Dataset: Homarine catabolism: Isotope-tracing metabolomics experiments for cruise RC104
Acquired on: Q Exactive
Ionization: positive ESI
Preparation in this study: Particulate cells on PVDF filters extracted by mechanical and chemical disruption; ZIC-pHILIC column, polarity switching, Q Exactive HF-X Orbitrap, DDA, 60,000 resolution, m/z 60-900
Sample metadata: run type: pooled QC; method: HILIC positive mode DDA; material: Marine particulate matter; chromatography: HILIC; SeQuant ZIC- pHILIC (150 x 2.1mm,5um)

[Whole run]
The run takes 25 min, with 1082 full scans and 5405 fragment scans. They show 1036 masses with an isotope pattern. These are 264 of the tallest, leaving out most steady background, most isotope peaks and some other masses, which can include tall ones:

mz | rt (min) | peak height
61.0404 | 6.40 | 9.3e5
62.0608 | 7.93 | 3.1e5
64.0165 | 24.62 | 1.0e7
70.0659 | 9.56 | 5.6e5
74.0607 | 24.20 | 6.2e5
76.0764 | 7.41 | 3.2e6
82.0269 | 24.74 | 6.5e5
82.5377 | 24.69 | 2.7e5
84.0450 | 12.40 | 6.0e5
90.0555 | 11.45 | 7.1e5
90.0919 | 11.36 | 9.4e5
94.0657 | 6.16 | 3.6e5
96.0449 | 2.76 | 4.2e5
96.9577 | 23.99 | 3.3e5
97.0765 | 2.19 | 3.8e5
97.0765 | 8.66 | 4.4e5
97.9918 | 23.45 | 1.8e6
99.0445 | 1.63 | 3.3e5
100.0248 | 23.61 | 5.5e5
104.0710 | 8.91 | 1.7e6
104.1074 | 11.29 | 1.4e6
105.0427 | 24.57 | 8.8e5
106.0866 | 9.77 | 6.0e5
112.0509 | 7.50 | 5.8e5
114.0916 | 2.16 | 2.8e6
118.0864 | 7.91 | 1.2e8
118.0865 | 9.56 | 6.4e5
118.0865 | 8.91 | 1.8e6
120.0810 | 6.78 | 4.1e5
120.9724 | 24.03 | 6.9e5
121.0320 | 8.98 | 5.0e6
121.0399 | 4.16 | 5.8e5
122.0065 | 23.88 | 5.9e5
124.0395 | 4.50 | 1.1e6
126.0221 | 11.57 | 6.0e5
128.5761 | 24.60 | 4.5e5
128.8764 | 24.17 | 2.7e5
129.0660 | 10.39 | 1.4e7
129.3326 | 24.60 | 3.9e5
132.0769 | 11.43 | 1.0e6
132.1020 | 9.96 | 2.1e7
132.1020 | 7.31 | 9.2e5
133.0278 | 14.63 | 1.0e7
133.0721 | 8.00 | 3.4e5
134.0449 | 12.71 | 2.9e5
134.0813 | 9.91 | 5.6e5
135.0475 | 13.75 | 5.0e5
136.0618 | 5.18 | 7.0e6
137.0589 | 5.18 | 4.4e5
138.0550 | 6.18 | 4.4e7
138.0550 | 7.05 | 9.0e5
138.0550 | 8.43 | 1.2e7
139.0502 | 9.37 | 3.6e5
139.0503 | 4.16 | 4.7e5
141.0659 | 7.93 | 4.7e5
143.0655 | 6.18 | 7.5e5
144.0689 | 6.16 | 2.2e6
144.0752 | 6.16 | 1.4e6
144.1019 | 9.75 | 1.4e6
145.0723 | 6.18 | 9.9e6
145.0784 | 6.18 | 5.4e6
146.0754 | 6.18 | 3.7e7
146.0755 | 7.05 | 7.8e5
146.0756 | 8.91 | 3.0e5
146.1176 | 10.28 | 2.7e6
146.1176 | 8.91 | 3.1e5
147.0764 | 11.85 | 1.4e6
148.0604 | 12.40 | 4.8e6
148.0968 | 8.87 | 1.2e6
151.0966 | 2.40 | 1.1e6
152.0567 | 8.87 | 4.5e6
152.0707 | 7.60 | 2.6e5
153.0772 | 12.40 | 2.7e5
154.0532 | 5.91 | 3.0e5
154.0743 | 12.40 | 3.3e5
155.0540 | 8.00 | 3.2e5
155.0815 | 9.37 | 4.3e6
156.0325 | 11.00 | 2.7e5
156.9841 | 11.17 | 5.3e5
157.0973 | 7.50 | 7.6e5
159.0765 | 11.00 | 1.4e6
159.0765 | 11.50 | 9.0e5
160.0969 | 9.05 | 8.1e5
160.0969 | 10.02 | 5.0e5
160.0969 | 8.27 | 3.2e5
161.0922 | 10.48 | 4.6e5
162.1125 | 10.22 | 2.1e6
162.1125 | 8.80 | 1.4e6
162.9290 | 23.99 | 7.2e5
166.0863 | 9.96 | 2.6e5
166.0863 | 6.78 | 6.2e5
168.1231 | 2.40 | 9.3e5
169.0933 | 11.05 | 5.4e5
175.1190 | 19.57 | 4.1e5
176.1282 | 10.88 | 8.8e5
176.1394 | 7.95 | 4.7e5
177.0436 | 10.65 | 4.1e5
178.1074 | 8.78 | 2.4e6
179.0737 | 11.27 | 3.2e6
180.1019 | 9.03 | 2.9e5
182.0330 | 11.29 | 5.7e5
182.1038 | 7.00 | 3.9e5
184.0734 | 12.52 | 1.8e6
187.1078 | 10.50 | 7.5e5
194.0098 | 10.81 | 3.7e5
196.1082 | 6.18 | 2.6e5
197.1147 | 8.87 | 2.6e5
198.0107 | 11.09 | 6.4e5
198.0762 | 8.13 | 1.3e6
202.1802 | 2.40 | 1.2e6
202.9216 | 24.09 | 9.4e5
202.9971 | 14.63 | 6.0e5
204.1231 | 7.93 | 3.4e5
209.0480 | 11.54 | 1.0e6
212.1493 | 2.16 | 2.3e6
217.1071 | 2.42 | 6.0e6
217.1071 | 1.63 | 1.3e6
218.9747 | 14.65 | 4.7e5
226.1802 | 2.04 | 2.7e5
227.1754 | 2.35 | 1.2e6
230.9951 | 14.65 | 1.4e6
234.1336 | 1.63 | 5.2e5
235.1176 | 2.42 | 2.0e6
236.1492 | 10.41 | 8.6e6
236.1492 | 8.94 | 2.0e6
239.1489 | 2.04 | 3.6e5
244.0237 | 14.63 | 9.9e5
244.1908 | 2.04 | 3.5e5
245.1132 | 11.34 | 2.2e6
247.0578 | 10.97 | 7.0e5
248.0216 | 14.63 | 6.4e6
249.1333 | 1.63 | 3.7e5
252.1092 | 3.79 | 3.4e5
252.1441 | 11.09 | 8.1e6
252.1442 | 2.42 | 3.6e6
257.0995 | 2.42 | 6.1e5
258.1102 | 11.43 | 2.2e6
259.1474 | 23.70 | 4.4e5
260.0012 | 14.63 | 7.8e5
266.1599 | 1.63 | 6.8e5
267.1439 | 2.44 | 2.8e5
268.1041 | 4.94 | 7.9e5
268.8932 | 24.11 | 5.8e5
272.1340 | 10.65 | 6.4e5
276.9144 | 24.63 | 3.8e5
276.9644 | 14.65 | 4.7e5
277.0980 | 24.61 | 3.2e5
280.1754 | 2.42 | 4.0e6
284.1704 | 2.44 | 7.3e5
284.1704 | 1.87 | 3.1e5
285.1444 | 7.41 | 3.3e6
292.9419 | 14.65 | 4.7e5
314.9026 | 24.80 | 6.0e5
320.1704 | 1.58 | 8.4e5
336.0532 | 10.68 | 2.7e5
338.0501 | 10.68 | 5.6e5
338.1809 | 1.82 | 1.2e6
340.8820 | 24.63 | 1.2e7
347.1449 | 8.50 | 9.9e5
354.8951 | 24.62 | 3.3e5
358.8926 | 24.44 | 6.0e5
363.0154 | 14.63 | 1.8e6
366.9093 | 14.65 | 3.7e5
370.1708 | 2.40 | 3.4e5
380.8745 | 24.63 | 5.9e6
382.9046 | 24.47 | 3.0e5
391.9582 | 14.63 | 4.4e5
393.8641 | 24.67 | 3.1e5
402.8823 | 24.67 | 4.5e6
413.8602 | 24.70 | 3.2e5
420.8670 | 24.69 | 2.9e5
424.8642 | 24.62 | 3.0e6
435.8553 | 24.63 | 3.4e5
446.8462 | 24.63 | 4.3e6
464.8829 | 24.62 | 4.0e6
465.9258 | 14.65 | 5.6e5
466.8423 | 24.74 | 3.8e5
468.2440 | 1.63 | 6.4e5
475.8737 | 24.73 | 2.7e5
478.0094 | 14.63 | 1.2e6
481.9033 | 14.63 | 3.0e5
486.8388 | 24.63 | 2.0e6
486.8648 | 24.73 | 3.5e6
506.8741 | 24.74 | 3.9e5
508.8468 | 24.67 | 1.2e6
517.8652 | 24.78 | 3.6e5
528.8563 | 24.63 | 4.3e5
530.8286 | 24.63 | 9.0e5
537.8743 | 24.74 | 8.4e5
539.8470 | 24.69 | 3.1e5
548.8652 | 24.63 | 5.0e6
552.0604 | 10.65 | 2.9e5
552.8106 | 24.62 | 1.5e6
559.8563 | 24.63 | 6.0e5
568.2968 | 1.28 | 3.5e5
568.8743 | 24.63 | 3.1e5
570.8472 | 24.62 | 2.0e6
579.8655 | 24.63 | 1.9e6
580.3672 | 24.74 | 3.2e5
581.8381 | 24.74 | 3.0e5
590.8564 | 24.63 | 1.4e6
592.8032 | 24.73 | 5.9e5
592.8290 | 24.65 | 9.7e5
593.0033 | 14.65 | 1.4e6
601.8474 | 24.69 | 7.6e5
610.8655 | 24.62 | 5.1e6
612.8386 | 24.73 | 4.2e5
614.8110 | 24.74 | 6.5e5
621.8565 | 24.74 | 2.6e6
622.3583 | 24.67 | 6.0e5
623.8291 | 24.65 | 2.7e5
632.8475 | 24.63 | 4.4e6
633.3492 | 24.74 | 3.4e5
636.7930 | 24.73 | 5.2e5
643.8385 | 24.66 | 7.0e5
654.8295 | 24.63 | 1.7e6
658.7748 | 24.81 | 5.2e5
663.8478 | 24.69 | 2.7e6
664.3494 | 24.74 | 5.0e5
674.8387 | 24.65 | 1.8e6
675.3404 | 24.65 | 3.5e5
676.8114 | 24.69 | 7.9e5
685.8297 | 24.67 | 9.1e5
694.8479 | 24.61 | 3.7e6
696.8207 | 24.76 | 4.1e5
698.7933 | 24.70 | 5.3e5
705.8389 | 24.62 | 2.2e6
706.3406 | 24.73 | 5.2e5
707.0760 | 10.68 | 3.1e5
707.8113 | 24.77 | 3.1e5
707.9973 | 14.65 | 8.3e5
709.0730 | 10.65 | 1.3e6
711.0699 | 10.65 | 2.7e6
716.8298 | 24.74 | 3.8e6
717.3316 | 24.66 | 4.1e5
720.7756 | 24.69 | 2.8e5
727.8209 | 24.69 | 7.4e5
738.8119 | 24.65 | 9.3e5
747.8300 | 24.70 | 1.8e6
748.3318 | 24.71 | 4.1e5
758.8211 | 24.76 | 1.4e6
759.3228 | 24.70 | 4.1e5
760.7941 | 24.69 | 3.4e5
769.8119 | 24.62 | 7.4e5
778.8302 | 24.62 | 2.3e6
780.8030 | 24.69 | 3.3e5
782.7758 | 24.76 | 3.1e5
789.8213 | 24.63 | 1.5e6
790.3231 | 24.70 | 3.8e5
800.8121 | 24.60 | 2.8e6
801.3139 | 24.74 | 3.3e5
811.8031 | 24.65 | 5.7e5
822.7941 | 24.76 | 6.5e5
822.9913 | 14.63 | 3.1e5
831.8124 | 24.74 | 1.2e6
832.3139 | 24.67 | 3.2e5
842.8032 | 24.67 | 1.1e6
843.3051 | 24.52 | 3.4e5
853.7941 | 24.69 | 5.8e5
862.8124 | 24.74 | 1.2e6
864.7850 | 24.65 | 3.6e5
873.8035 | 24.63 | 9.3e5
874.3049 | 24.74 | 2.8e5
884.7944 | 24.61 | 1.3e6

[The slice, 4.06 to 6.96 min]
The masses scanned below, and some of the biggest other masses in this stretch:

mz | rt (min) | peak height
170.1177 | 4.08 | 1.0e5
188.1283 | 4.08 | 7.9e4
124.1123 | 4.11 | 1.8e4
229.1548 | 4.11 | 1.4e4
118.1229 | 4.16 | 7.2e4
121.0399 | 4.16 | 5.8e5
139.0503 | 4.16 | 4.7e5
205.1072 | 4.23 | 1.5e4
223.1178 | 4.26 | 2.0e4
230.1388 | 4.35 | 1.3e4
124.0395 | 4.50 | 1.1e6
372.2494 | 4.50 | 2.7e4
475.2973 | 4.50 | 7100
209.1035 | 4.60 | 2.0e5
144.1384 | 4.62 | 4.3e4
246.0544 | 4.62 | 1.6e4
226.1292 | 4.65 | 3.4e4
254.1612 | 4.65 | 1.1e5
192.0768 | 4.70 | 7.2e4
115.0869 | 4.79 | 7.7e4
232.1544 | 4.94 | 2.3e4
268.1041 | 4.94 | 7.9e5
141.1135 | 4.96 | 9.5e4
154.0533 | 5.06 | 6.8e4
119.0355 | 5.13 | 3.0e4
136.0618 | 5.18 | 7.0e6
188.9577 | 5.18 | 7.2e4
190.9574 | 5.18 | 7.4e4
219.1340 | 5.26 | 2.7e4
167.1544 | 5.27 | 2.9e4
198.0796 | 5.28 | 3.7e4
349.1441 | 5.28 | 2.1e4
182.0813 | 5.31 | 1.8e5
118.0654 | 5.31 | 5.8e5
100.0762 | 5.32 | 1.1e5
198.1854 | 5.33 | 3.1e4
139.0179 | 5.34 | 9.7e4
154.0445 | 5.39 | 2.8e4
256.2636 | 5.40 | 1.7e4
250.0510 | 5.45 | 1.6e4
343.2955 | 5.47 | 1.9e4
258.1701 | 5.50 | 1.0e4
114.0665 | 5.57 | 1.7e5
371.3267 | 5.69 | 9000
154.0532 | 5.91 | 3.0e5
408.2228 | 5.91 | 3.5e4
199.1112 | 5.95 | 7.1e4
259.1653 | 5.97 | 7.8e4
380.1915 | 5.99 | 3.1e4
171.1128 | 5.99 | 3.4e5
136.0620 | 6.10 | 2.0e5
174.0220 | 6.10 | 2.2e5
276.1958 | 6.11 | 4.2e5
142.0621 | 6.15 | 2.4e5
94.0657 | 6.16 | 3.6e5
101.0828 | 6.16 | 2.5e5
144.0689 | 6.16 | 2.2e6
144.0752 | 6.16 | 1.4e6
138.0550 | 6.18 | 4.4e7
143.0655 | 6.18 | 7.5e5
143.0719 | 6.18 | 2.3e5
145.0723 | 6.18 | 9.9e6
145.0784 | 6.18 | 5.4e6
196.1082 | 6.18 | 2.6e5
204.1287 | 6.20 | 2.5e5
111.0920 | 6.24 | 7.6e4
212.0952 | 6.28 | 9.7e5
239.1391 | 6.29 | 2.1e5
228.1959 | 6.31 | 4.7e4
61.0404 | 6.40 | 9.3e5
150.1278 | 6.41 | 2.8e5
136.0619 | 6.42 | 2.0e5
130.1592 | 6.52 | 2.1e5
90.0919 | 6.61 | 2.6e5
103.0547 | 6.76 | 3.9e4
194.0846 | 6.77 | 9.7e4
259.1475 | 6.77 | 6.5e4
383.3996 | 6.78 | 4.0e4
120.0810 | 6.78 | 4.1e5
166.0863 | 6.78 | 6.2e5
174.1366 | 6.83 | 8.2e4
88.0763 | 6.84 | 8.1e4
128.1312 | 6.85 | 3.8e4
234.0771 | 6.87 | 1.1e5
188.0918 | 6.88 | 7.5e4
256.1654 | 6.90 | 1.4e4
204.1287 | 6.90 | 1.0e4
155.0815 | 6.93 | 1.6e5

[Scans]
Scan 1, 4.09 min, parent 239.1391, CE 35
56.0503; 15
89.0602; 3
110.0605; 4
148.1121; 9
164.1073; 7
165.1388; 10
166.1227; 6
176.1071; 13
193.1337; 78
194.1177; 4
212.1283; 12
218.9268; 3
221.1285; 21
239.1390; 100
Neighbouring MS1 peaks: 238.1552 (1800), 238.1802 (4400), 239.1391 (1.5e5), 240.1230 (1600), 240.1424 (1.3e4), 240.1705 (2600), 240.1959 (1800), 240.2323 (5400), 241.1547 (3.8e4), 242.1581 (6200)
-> Composition C12H19N2O3+; not identified further. Likely class: Carboxylic acids and derivatives.
Peak formulas, by exact mass: m/z 239.1390 C12H19N2O3+ (precursor); m/z 221.1285 C12H17N2O2+ (H2O lost); m/z 212.1283 C11H18NO3+ (HCN lost); m/z 194.1177 C11H16NO2+ (CH3NO lost); m/z 193.1337 C11H17N2O+ (CH2O2 lost); m/z 176.1071 C11H14NO+ (CH5NO2 lost); m/z 166.1227 C10H16NO+ (C2H3NO2 lost); m/z 165.1388 C10H17N2+ (C2H2O3 lost); m/z 164.1073 C10H14NO+ (C2H5NO2 lost); m/z 148.1121 C10H14N+ (C2H5NO3 lost); m/z 110.0605 C6H8NO+; m/z 56.0503 C3H6N+

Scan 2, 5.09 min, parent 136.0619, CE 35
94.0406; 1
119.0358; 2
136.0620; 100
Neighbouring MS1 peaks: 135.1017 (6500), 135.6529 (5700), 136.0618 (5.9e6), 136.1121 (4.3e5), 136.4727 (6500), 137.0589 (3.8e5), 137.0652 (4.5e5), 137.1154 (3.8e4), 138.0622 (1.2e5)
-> Composition C5H6N5+; not identified further.
Peak formulas, by exact mass: m/z 136.0620 C5H6N5+ (precursor); m/z 119.0358 C5H3N4+ (NH3 lost); m/z 94.0406 C4H4N3+ (CH2N2 lost)

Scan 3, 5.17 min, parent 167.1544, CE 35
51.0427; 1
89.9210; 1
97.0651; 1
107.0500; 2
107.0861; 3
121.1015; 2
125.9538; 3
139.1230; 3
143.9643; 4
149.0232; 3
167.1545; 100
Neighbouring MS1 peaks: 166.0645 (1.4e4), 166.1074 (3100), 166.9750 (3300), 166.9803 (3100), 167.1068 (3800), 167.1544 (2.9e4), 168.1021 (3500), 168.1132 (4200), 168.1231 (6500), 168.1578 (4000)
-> Best ion formula, uncertain: C10H19N2+.

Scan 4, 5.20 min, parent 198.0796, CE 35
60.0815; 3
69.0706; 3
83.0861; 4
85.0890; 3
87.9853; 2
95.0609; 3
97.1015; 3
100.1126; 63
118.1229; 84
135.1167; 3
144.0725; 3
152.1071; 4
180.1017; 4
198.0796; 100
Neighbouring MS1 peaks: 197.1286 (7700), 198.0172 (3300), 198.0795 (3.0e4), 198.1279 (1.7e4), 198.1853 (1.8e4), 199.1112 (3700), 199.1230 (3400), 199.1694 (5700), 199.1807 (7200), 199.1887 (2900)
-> Best ion formula, uncertain: C6H16NO4S+. The spectrum may be mixed.
Peak formulas, by exact mass: m/z 198.0796 C6H16NO4S+ (precursor); m/z 118.1229 C6H16NO+ (SO3 lost); m/z 100.1126 C6H14N+ (H2O4S lost); m/z 83.0861 C6H11+
Candidates for C6H16NO4S [M]+, with the chance of each: CC(C[N+](C)(C)C)OS(=O)(=O)O (in silico) (21%); other (79%)

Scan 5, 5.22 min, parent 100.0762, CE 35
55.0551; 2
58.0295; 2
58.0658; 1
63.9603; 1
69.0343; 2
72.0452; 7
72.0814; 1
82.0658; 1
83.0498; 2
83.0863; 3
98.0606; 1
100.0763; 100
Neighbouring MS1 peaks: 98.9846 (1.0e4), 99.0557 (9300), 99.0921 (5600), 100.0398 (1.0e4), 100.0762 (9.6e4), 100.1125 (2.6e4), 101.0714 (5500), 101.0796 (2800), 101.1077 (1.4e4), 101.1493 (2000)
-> Ion C5H10NO+, likely [M+H]+ of C5H9NO; structure open.
Peak formulas, by exact mass: m/z 100.0763 C5H10NO+ (precursor); m/z 83.0498 C5H7O+ (NH3 lost); m/z 82.0658 C5H8N+ (H2O lost); m/z 72.0814 C4H10N+ (CO lost); m/z 72.0452 C3H6NO+ (C2H4 lost); m/z 69.0343 C4H5O+ (CH5N lost); m/z 58.0658 C3H8N+ (C2H2O lost); m/z 58.0295 C2H4NO+ (C3H6 lost); m/z 55.0551 C4H7+ (CH3NO lost)
Candidates for C5H9NO [M+H]+, with the chance of each: Butyl isocyanate, CCCCN=C=O (8%); 4-ethylazetidin-2-one, CCC1CC(=O)N1 (7%); other (85%)

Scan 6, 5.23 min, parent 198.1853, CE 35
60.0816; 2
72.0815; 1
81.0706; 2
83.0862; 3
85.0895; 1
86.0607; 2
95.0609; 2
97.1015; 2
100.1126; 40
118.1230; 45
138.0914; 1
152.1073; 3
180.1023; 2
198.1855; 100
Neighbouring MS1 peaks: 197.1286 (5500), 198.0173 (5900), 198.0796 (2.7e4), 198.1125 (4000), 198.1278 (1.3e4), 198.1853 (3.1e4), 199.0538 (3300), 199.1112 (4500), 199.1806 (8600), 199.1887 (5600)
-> Composition C12H24NO+; not identified further.
Peak formulas, by exact mass: m/z 198.1855 C12H24NO+ (precursor); m/z 118.1230 C6H16NO+ (C6H8 lost); m/z 100.1126 C6H14N+ (C6H10O lost); m/z 97.1015 C7H13+; m/z 86.0607 C4H8NO+; m/z 83.0862 C6H11+; m/z 60.0816 C3H10N+

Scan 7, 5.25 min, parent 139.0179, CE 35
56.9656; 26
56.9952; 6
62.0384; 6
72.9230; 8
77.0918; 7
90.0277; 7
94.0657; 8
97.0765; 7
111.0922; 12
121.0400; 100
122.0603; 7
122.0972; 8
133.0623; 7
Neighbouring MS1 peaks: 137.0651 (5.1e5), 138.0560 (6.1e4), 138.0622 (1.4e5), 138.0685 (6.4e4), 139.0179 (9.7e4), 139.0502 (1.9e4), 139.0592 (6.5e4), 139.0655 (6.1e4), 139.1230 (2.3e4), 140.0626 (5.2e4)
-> Unknown. The spectrum may be mixed.

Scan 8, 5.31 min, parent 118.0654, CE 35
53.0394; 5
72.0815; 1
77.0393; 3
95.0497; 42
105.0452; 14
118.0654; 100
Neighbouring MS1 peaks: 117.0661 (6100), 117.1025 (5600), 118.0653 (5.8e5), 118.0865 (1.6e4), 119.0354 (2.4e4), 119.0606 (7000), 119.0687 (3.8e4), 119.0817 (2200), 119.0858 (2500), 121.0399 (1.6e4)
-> Best ion formula, uncertain: C8H8N+.

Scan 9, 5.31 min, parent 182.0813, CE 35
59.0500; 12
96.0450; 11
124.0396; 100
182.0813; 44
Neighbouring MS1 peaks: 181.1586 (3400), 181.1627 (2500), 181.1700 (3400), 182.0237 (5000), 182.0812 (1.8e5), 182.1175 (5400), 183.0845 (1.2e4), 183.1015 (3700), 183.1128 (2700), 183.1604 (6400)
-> Ion C9H12NO3+, likely [M+H]+ of C9H11NO3; structure open. Likely class: Pyridines and derivatives.
Peak formulas, by exact mass: m/z 182.0813 C9H12NO3+ (precursor); m/z 124.0396 C6H6NO2+ (C3H6O lost); m/z 96.0450 C5H6NO+ (C4H6O2 lost); m/z 59.0500 C3H7O+
Candidates for C9H11NO3 [M+H]+, with the chance of each: 2-methoxyethyl pyridine-2-carboxylate, COCCOC(=O)c1ccccn1 (19%); 3-hydroxypropyl pyridine-2-carboxylate, O=C(OCCCO)c1ccccn1 (6%); other (75%)

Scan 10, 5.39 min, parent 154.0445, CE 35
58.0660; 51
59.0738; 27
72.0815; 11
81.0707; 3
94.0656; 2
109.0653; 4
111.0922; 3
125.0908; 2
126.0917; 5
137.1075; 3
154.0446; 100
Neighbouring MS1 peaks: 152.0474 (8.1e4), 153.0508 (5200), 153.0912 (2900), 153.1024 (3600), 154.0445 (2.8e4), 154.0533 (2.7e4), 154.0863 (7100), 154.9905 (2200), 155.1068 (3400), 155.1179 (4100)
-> Small ions: 109.0653 C7H9O+, 81.0707 C6H9+. The spectrum may be mixed.

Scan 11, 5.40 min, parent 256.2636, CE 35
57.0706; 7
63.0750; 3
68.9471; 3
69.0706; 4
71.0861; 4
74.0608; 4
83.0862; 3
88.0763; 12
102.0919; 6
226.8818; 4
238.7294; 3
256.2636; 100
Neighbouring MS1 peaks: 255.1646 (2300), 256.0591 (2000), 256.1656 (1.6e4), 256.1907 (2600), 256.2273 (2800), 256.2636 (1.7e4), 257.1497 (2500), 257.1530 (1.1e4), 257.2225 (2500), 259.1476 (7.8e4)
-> [M+H]+ of C16H33NO; a weak lead is Palmitamide, CCCCCCCCCCCCCCCC(N)=O or something close to it. The spectrum may be mixed.
Peak formulas, by exact mass: m/z 256.2636 C16H34NO+ (precursor); m/z 102.0919 C5H12NO+; m/z 88.0763 C4H10NO+; m/z 83.0862 C6H11+; m/z 74.0608 C3H8NO+; m/z 71.0861 C5H11+; m/z 69.0706 C5H9+; m/z 57.0706 C4H9+

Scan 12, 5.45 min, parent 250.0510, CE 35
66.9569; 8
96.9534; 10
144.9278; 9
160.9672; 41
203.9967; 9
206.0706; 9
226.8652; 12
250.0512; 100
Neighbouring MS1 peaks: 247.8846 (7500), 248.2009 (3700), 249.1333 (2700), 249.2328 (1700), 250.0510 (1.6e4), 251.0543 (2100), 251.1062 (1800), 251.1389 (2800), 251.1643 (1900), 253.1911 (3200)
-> Reads as inorganic or metal-containing ion.

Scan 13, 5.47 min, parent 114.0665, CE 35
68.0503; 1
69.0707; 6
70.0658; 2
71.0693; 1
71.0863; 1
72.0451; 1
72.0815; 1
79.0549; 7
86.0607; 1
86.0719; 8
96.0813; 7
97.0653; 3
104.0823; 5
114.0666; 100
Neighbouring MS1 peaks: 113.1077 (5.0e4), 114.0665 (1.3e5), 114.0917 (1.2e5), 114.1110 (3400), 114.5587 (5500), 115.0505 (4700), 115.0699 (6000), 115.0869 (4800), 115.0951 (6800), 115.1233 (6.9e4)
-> Composition C4H8N3O+; not identified further. The spectrum may be mixed.

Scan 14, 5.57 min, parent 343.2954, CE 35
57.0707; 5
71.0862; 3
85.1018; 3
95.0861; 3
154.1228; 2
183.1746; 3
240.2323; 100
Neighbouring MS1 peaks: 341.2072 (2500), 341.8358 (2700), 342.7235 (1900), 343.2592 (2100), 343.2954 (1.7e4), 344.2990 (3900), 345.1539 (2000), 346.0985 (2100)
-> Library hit: Lauramidopropyl betaine; C19H38N2O3; [M+H]+; C(CCCCC)CCCCCC(=O)NCCC[N+](C)(C)CC(=O)[O-]. Chain isomers are possible.
Peak formulas, by exact mass: m/z 240.2323 C15H30NO+; m/z 183.1746 C12H23O+; m/z 95.0861 C7H11+; m/z 85.1018 C6H13+; m/z 71.0862 C5H11+; m/z 57.0707 C4H9+

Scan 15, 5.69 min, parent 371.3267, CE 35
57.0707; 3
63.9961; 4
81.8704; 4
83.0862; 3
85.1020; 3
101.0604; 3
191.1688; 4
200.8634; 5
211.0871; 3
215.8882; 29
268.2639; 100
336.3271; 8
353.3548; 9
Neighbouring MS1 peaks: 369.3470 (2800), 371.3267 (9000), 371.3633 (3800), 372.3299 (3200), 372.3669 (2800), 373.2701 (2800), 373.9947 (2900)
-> Composition C21H43N2O3+; not identified further.
Peak formulas, by exact mass: m/z 268.2639 C17H34NO+

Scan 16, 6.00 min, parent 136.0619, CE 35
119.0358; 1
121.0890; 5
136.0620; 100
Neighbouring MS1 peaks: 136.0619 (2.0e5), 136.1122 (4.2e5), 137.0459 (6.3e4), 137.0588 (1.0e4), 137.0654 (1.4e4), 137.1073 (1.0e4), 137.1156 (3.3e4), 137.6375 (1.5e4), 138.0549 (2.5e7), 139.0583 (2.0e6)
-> Composition C5H6N5+; not identified further. The spectrum may be mixed.

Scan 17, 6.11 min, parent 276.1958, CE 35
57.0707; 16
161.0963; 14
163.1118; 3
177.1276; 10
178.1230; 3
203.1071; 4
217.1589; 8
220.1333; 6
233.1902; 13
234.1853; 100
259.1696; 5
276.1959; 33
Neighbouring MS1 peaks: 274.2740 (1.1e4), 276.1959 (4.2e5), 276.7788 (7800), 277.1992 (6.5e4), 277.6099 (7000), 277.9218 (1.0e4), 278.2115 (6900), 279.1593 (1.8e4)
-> Composition C17H26NO2+; not identified further.
Peak formulas, by exact mass: m/z 276.1959 C17H26NO2+ (precursor); m/z 259.1696 C17H23O2+ (NH3 lost); m/z 234.1853 C15H24NO+ (C2H2O lost); m/z 233.1902 C16H25O+ (HNCO lost); m/z 220.1333 C13H18NO2+ (C4H8 lost); m/z 217.1589 C15H21O+ (C2H5NO lost); m/z 177.1276 C12H17O+ (C5H9NO lost); m/z 161.0963 C11H13O+; m/z 57.0707 C4H9+
Candidates for C17H25NO2 [M+H]+, with the chance of each: CC(C)(C)c1cc(C2CC(=O)N2)cc(C(C)(C)C)c1O (in silico) (10%); 3-(3,5-ditert-butyl-2-hydroxyphenyl)prop-2-enamide, CC(C)(C)c1cc(C=CC(N)=O)c(O)c(C(C)(C)C)c1 (3%); other (87%)

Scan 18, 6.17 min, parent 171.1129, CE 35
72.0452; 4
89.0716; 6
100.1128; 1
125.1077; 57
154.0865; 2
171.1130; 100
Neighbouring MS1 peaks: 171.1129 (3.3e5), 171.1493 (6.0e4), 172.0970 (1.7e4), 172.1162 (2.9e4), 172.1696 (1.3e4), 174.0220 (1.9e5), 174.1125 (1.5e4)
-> Ion C8H15N2O2+, likely [M+H]+ of C8H14N2O2; structure open. Likely class: Carboxylic acids and derivatives.
Peak formulas, by exact mass: m/z 171.1130 C8H15N2O2+ (precursor); m/z 154.0865 C8H12NO2+ (NH3 lost); m/z 125.1077 C7H13N2+ (CH2O2 lost); m/z 89.0716 C3H9N2O+ (C5H6O lost); m/z 72.0452 C3H6NO+ (C5H9NO lost)

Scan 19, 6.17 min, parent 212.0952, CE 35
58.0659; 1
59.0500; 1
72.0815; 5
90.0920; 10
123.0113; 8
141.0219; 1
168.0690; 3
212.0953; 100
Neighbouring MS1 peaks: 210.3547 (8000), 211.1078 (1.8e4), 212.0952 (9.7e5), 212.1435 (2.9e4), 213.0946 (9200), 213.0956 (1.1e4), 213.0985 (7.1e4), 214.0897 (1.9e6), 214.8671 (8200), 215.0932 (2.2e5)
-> Composition C7H18NO4S+; not identified further. Likely class: Organic sulfonic acids and derivatives.
Peak formulas, by exact mass: m/z 212.0953 C7H18NO4S+ (precursor); m/z 168.0690 C5H14NO3S+ (C2H4O lost); m/z 141.0219 C3H9O4S+ (C4H9N lost); m/z 123.0113 C3H7O3S+ (C4H11NO lost); m/z 90.0920 C4H12NO+; m/z 72.0815 C4H10N+; m/z 59.0500 C3H7O+; m/z 58.0659 C3H8N+

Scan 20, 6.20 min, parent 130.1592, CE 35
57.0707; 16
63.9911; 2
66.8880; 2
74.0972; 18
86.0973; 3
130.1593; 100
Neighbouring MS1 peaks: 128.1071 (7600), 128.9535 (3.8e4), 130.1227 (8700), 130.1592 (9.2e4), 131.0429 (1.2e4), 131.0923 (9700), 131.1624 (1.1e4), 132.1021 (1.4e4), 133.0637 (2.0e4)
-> Composition C8H20N+; not identified further. Likely class: Organonitrogen compounds.
Peak formulas, by exact mass: m/z 130.1593 C8H20N+ (precursor); m/z 86.0973 C5H12N+ (C3H8 lost); m/z 74.0972 C4H12N+ (C4H8 lost); m/z 57.0707 C4H9+ (C4H11N lost)

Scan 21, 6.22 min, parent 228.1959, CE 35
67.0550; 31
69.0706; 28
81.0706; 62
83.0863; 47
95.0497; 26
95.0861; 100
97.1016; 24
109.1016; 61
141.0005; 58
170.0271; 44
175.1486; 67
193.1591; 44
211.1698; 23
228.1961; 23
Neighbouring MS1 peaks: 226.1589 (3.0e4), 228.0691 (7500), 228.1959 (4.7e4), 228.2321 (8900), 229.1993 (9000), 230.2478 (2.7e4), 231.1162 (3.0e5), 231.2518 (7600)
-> Composition C13H26NO2+; not identified further.
Peak formulas, by exact mass: m/z 228.1961 C13H26NO2+ (precursor); m/z 211.1698 C13H23O2+ (NH3 lost); m/z 193.1591 C13H21O+ (H2O + NH3 lost); m/z 175.1486 C13H19+ (2 H2O + NH3 lost); m/z 109.1016 C8H13+; m/z 97.1016 C7H13+; m/z 95.0861 C7H11+; m/z 95.0497 C6H7O+; m/z 83.0863 C6H11+; m/z 81.0706 C6H9+; m/z 69.0706 C5H9+; m/z 67.0550 C5H7+

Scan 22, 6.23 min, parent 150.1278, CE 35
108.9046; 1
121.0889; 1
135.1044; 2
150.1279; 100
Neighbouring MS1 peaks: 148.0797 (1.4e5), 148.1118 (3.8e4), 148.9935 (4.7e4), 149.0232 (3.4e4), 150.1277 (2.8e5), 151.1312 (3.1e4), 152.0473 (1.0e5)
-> Composition C10H16N+; not identified further.
Peak formulas, by exact mass: m/z 150.1279 C10H16N+ (precursor); m/z 135.1044 C9H13N+•; m/z 121.0889 C8H11N+•

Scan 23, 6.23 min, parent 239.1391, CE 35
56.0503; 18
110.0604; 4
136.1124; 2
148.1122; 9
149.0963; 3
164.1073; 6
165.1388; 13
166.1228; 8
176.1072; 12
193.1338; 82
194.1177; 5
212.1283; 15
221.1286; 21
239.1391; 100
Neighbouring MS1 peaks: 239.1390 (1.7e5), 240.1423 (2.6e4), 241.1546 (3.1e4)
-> Composition C12H19N2O3+; not identified further. Likely class: Carboxylic acids and derivatives.
Peak formulas, by exact mass: m/z 239.1391 C12H19N2O3+ (precursor); m/z 221.1286 C12H17N2O2+ (H2O lost); m/z 212.1283 C11H18NO3+ (HCN lost); m/z 194.1177 C11H16NO2+ (CH3NO lost); m/z 193.1338 C11H17N2O+ (CH2O2 lost); m/z 176.1072 C11H14NO+ (CH5NO2 lost); m/z 166.1228 C10H16NO+ (C2H3NO2 lost); m/z 165.1388 C10H17N2+ (C2H2O3 lost); m/z 164.1073 C10H14NO+ (C2H5NO2 lost); m/z 149.0963 C10H13O+ (C2H6N2O2 lost); m/z 148.1122 C10H14N+ (C2H5NO3 lost); m/z 110.0604 C6H8NO+; m/z 56.0503 C3H6N+

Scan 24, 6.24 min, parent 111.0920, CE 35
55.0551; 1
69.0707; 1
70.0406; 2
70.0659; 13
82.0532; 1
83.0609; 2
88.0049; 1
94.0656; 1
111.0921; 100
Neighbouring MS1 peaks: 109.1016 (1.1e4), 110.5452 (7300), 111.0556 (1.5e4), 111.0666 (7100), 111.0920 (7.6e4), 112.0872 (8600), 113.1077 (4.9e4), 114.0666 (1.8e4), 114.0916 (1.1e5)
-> Composition C6H11N2+; not identified further.
Peak formulas, by exact mass: m/z 111.0921 C6H11N2+ (precursor); m/z 94.0656 C6H8N+ (NH3 lost); m/z 83.0609 C4H7N2+ (C2H4 lost); m/z 70.0659 C4H8N+ (C2H3N lost); m/z 69.0707 C5H9+ (CH2N2 lost); m/z 55.0551 C4H7+ (C2H4N2 lost)

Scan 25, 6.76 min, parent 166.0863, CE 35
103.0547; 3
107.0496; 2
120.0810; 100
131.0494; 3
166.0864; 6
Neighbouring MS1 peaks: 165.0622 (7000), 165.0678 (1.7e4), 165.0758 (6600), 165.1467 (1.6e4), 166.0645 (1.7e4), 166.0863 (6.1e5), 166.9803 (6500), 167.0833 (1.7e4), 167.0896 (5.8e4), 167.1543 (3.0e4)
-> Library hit: Phenylalanine; C9H11NO2; [M+H]+; NC(Cc1ccccc1)C(=O)O. (Carboxylic acids and derivatives).
Peak formulas, by exact mass: m/z 166.0864 C9H12NO2+ (precursor); m/z 131.0494 C9H7O+ (H2O + NH3 lost); m/z 120.0810 C8H10N+ (CH2O2 lost); m/z 107.0496 C7H7O+ (C2H5NO lost); m/z 103.0547 C8H7+ (CH5NO2 lost)

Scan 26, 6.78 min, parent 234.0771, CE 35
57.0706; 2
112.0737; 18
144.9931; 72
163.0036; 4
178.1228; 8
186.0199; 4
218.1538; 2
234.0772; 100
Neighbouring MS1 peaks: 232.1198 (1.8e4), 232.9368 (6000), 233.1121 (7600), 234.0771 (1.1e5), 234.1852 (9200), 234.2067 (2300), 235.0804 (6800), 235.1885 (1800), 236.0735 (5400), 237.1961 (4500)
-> [M+Na]+ of C7H17NO4S; best candidate, uncertain: C[N+](C)(CCO)CCCS(=O)(=O)[O-].
Peak formulas, by exact mass: m/z 234.0772 C7H17NNaO4S+ (precursor); m/z 163.0036 C3H8NaO4S+ (C4H9N lost); m/z 144.9931 C3H6NaO3S+ (C4H11NO lost); m/z 112.0737 C4H11NNaO+
Candidates for C7H17NO4S [M+Na]+, with the chance of each: C[N+](C)(CCO)CCCS(=O)(=O)[O-] (54%); other (46%)

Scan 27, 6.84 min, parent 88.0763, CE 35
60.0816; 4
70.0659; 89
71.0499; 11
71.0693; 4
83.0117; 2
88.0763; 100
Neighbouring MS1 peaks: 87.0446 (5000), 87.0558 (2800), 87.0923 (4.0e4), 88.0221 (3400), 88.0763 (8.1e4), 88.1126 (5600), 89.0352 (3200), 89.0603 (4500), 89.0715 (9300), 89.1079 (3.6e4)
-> Losses from the precursor: NH3 to 71.0499, H2O to 70.0659. Small ions: 71.0499 C4H7O+, 70.0659 C4H8N+.

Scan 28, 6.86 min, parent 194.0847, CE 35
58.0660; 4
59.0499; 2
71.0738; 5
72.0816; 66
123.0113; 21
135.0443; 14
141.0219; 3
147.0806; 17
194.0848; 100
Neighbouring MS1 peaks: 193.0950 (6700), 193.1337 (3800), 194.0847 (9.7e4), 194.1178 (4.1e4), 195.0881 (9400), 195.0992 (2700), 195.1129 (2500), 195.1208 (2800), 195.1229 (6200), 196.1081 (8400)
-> Best ion formula, uncertain: C7H16NO3S+.
Peak formulas, by exact mass: m/z 194.0848 C7H16NO3S+ (precursor); m/z 123.0113 C3H7O3S+ (C4H9N lost); m/z 72.0816 C4H10N+; m/z 58.0660 C3H8N+

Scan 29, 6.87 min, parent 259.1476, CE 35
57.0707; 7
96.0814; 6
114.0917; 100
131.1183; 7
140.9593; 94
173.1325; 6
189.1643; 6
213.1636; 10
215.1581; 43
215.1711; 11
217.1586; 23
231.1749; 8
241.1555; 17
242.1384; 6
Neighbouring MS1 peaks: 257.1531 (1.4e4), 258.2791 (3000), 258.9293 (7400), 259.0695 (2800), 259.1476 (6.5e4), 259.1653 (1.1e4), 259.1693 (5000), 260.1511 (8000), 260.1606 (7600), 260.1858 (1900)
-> Losses from the precursor: CO2 to 215.1581. Small ions: 131.1183 C6H15N2O+, 114.0917 C6H12NO+, 96.0814 C6H10N+.

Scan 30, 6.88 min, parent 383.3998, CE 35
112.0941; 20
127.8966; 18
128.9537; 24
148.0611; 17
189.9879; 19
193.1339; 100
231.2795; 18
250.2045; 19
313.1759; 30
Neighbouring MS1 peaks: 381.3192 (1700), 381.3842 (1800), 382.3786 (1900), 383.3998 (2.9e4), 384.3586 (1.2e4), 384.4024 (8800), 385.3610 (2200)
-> Tentative formulas, best first: C24H51N2O+ 0.21. Small ions: 148.0611 C5H10NO4+.

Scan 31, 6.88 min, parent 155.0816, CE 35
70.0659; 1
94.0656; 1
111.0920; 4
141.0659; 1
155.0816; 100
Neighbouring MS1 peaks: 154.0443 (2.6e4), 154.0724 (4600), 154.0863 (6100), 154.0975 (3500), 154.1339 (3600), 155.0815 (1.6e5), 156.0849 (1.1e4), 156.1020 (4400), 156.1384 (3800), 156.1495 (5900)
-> Ion C7H11N2O2+, likely [M+H]+ of C7H10N2O2; structure open.
Peak formulas, by exact mass: m/z 155.0816 C7H11N2O2+ (precursor); m/z 141.0659 C6H9N2O2+ (CH2 lost); m/z 111.0920 C6H11N2+ (CO2 lost); m/z 94.0656 C6H8N+ (CH3NO2 lost); m/z 70.0659 C4H8N+ (C3H3NO2 lost)

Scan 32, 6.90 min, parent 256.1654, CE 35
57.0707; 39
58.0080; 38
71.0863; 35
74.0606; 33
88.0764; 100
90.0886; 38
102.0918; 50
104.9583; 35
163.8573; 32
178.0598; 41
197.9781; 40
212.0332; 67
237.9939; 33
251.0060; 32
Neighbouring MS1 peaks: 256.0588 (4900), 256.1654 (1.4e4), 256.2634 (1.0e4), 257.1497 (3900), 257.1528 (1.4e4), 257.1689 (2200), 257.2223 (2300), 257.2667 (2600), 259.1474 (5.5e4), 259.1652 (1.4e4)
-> Composition C12H22N3O3+; not identified further. This ion alone may not settle the call. The spectrum may be mixed.

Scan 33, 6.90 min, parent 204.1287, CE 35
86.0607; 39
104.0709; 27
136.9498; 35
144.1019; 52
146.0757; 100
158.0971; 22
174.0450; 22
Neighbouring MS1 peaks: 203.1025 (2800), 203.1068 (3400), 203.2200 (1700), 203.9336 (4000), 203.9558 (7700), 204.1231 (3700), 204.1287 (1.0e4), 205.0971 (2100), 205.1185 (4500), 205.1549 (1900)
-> No confident match or formula. The spectrum may be mixed.

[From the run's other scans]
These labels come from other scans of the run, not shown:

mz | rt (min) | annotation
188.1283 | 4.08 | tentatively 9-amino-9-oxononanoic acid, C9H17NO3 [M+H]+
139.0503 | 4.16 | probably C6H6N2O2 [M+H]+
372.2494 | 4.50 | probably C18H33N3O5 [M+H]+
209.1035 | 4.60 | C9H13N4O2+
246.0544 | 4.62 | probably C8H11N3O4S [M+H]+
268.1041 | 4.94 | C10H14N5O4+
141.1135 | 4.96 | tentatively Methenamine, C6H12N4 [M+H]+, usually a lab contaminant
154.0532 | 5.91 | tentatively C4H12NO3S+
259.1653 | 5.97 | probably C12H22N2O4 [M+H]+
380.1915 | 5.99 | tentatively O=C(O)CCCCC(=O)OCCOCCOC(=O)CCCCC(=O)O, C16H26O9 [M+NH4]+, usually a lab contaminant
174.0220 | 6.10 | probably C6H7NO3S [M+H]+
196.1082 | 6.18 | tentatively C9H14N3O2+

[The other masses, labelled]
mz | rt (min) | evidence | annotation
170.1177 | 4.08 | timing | probably [M+H-H2O]+ of the molecule that gives 188.1283 (tentatively 9-amino-9-oxononanoic acid)
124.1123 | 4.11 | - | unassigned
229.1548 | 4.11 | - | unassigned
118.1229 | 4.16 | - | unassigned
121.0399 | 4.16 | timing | probably [M+H-H2O]+ of the molecule that gives 139.0503 (C6H6N2O2)
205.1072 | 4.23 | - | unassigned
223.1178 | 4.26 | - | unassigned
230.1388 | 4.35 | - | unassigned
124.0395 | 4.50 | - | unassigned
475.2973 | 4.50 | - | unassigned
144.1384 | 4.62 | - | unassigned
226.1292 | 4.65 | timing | probably [M+NH4]+ of the molecule that gives 209.1035 (C9H12N4O2)
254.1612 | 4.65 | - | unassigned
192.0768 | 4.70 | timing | probably [M+H-NH3]+ of the molecule that gives 209.1035 (C9H12N4O2)
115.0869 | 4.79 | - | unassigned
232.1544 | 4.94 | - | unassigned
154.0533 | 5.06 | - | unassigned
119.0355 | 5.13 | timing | probably an in-source fragment of the molecule that gives 136.0618 (C5H6N5+)
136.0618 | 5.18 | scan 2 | C5H6N5+
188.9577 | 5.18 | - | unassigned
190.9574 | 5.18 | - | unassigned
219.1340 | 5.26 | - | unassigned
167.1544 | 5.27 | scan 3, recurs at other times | tentatively C10H19N2+ (perhaps background, or a peak's tail)
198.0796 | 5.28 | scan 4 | tentatively C6H16NO4S+ (the spectrum may be mixed)
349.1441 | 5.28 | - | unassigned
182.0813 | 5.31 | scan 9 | probably C9H11NO3 [M+H]+
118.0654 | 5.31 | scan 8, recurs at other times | tentatively C8H8N+ (perhaps background, or a peak's tail)
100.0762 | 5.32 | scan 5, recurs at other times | probably C5H9NO [M+H]+ (perhaps background, or a peak's tail)
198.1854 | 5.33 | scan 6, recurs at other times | C12H24NO+ (perhaps background, or a peak's tail)
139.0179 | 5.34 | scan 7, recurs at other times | unassigned (perhaps background, or a peak's tail)
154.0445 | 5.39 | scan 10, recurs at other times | unassigned (perhaps background, or a peak's tail)
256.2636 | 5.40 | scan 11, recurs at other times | tentatively Palmitamide or an isomer, C16H33NO [M+H]+ (the spectrum may be mixed), usually a lab contaminant (perhaps background, or a peak's tail)
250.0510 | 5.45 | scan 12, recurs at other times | probably an inorganic or metal-containing ion (perhaps background, or a peak's tail)
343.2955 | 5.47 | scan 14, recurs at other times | putatively Lauramidopropyl betaine or an isomer, C19H38N2O3 [M+H]+, usually a lab contaminant (perhaps background, or a peak's tail)
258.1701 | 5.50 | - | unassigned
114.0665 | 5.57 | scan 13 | probably C4H8N3O+ (the spectrum may be mixed)
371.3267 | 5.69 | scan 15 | C21H43N2O3+
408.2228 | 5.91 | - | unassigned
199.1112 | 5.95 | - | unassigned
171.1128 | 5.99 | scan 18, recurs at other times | probably C8H14N2O2 [M+H]+ (perhaps background, or a peak's tail)
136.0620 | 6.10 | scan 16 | probably C5H6N5+ (the spectrum may be mixed)
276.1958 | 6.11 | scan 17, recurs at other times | C17H26NO2+ (perhaps background, or a peak's tail)
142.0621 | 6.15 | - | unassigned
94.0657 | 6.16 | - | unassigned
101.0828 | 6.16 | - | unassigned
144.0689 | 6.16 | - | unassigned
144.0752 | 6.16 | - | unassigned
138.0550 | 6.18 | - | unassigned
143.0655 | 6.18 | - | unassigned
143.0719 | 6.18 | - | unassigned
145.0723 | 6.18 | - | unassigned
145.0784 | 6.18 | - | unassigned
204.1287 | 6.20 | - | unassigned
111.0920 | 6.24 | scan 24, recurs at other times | C6H11N2+ (perhaps background, or a peak's tail)
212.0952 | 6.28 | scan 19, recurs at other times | C7H18NO4S+ (perhaps background, or a peak's tail)
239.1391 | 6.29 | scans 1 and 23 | C12H19N2O3+
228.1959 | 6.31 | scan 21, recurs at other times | C13H26NO2+ (perhaps background, or a peak's tail)
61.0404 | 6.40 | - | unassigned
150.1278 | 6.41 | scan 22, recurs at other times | C10H16N+ (perhaps background, or a peak's tail)
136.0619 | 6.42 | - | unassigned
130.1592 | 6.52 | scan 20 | C8H20N+
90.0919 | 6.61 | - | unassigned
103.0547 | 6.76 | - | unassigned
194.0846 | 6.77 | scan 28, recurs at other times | tentatively C7H16NO3S+ (perhaps background, or a peak's tail)
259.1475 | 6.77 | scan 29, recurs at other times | unassigned (perhaps background, or a peak's tail)
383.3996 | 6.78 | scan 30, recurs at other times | unassigned (perhaps background, or a peak's tail)
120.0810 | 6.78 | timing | probably an in-source fragment of the molecule that gives 166.0863 (putatively Phenylalanine)
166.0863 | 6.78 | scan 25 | putatively Phenylalanine, C9H11NO2 [M+H]+
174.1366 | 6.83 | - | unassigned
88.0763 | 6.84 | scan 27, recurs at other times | unassigned (perhaps background, or a peak's tail)
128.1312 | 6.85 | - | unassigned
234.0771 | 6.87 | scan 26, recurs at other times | tentatively C[N+](C)(CCO)CCCS(=O)(=O)[O-], C7H17NO4S [M+Na]+, usually a lab contaminant (perhaps background, or a peak's tail)
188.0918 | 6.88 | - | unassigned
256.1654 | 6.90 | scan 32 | probably C12H22N3O3+ (the spectrum may be mixed)
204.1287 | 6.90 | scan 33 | unassigned
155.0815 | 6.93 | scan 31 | probably C7H10N2O2 [M+H]+

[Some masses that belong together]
- At 4.08 min, 2 masses probably come from one molecule, tentatively 9-amino-9-oxononanoic acid (C9H17NO3): 188.1283 [M+H]+ and 170.1177 [M+H-H2O]+.
- At 4.16 min, 2 masses probably come from one molecule, C6H6N2O2: 139.0503 [M+H]+ and 121.0399 [M+H-H2O]+.
- At 4.60 min, 3 masses probably come from one molecule, C9H12N4O2: 209.1035 [M+H]+, 226.1292 [M+NH4]+ and 192.0768 [M+H-NH3]+.
- At 6.78 min, 2 masses probably come from one molecule, putatively Phenylalanine (C9H11NO2): 166.0863 [M+H]+ and 120.0810 fragment.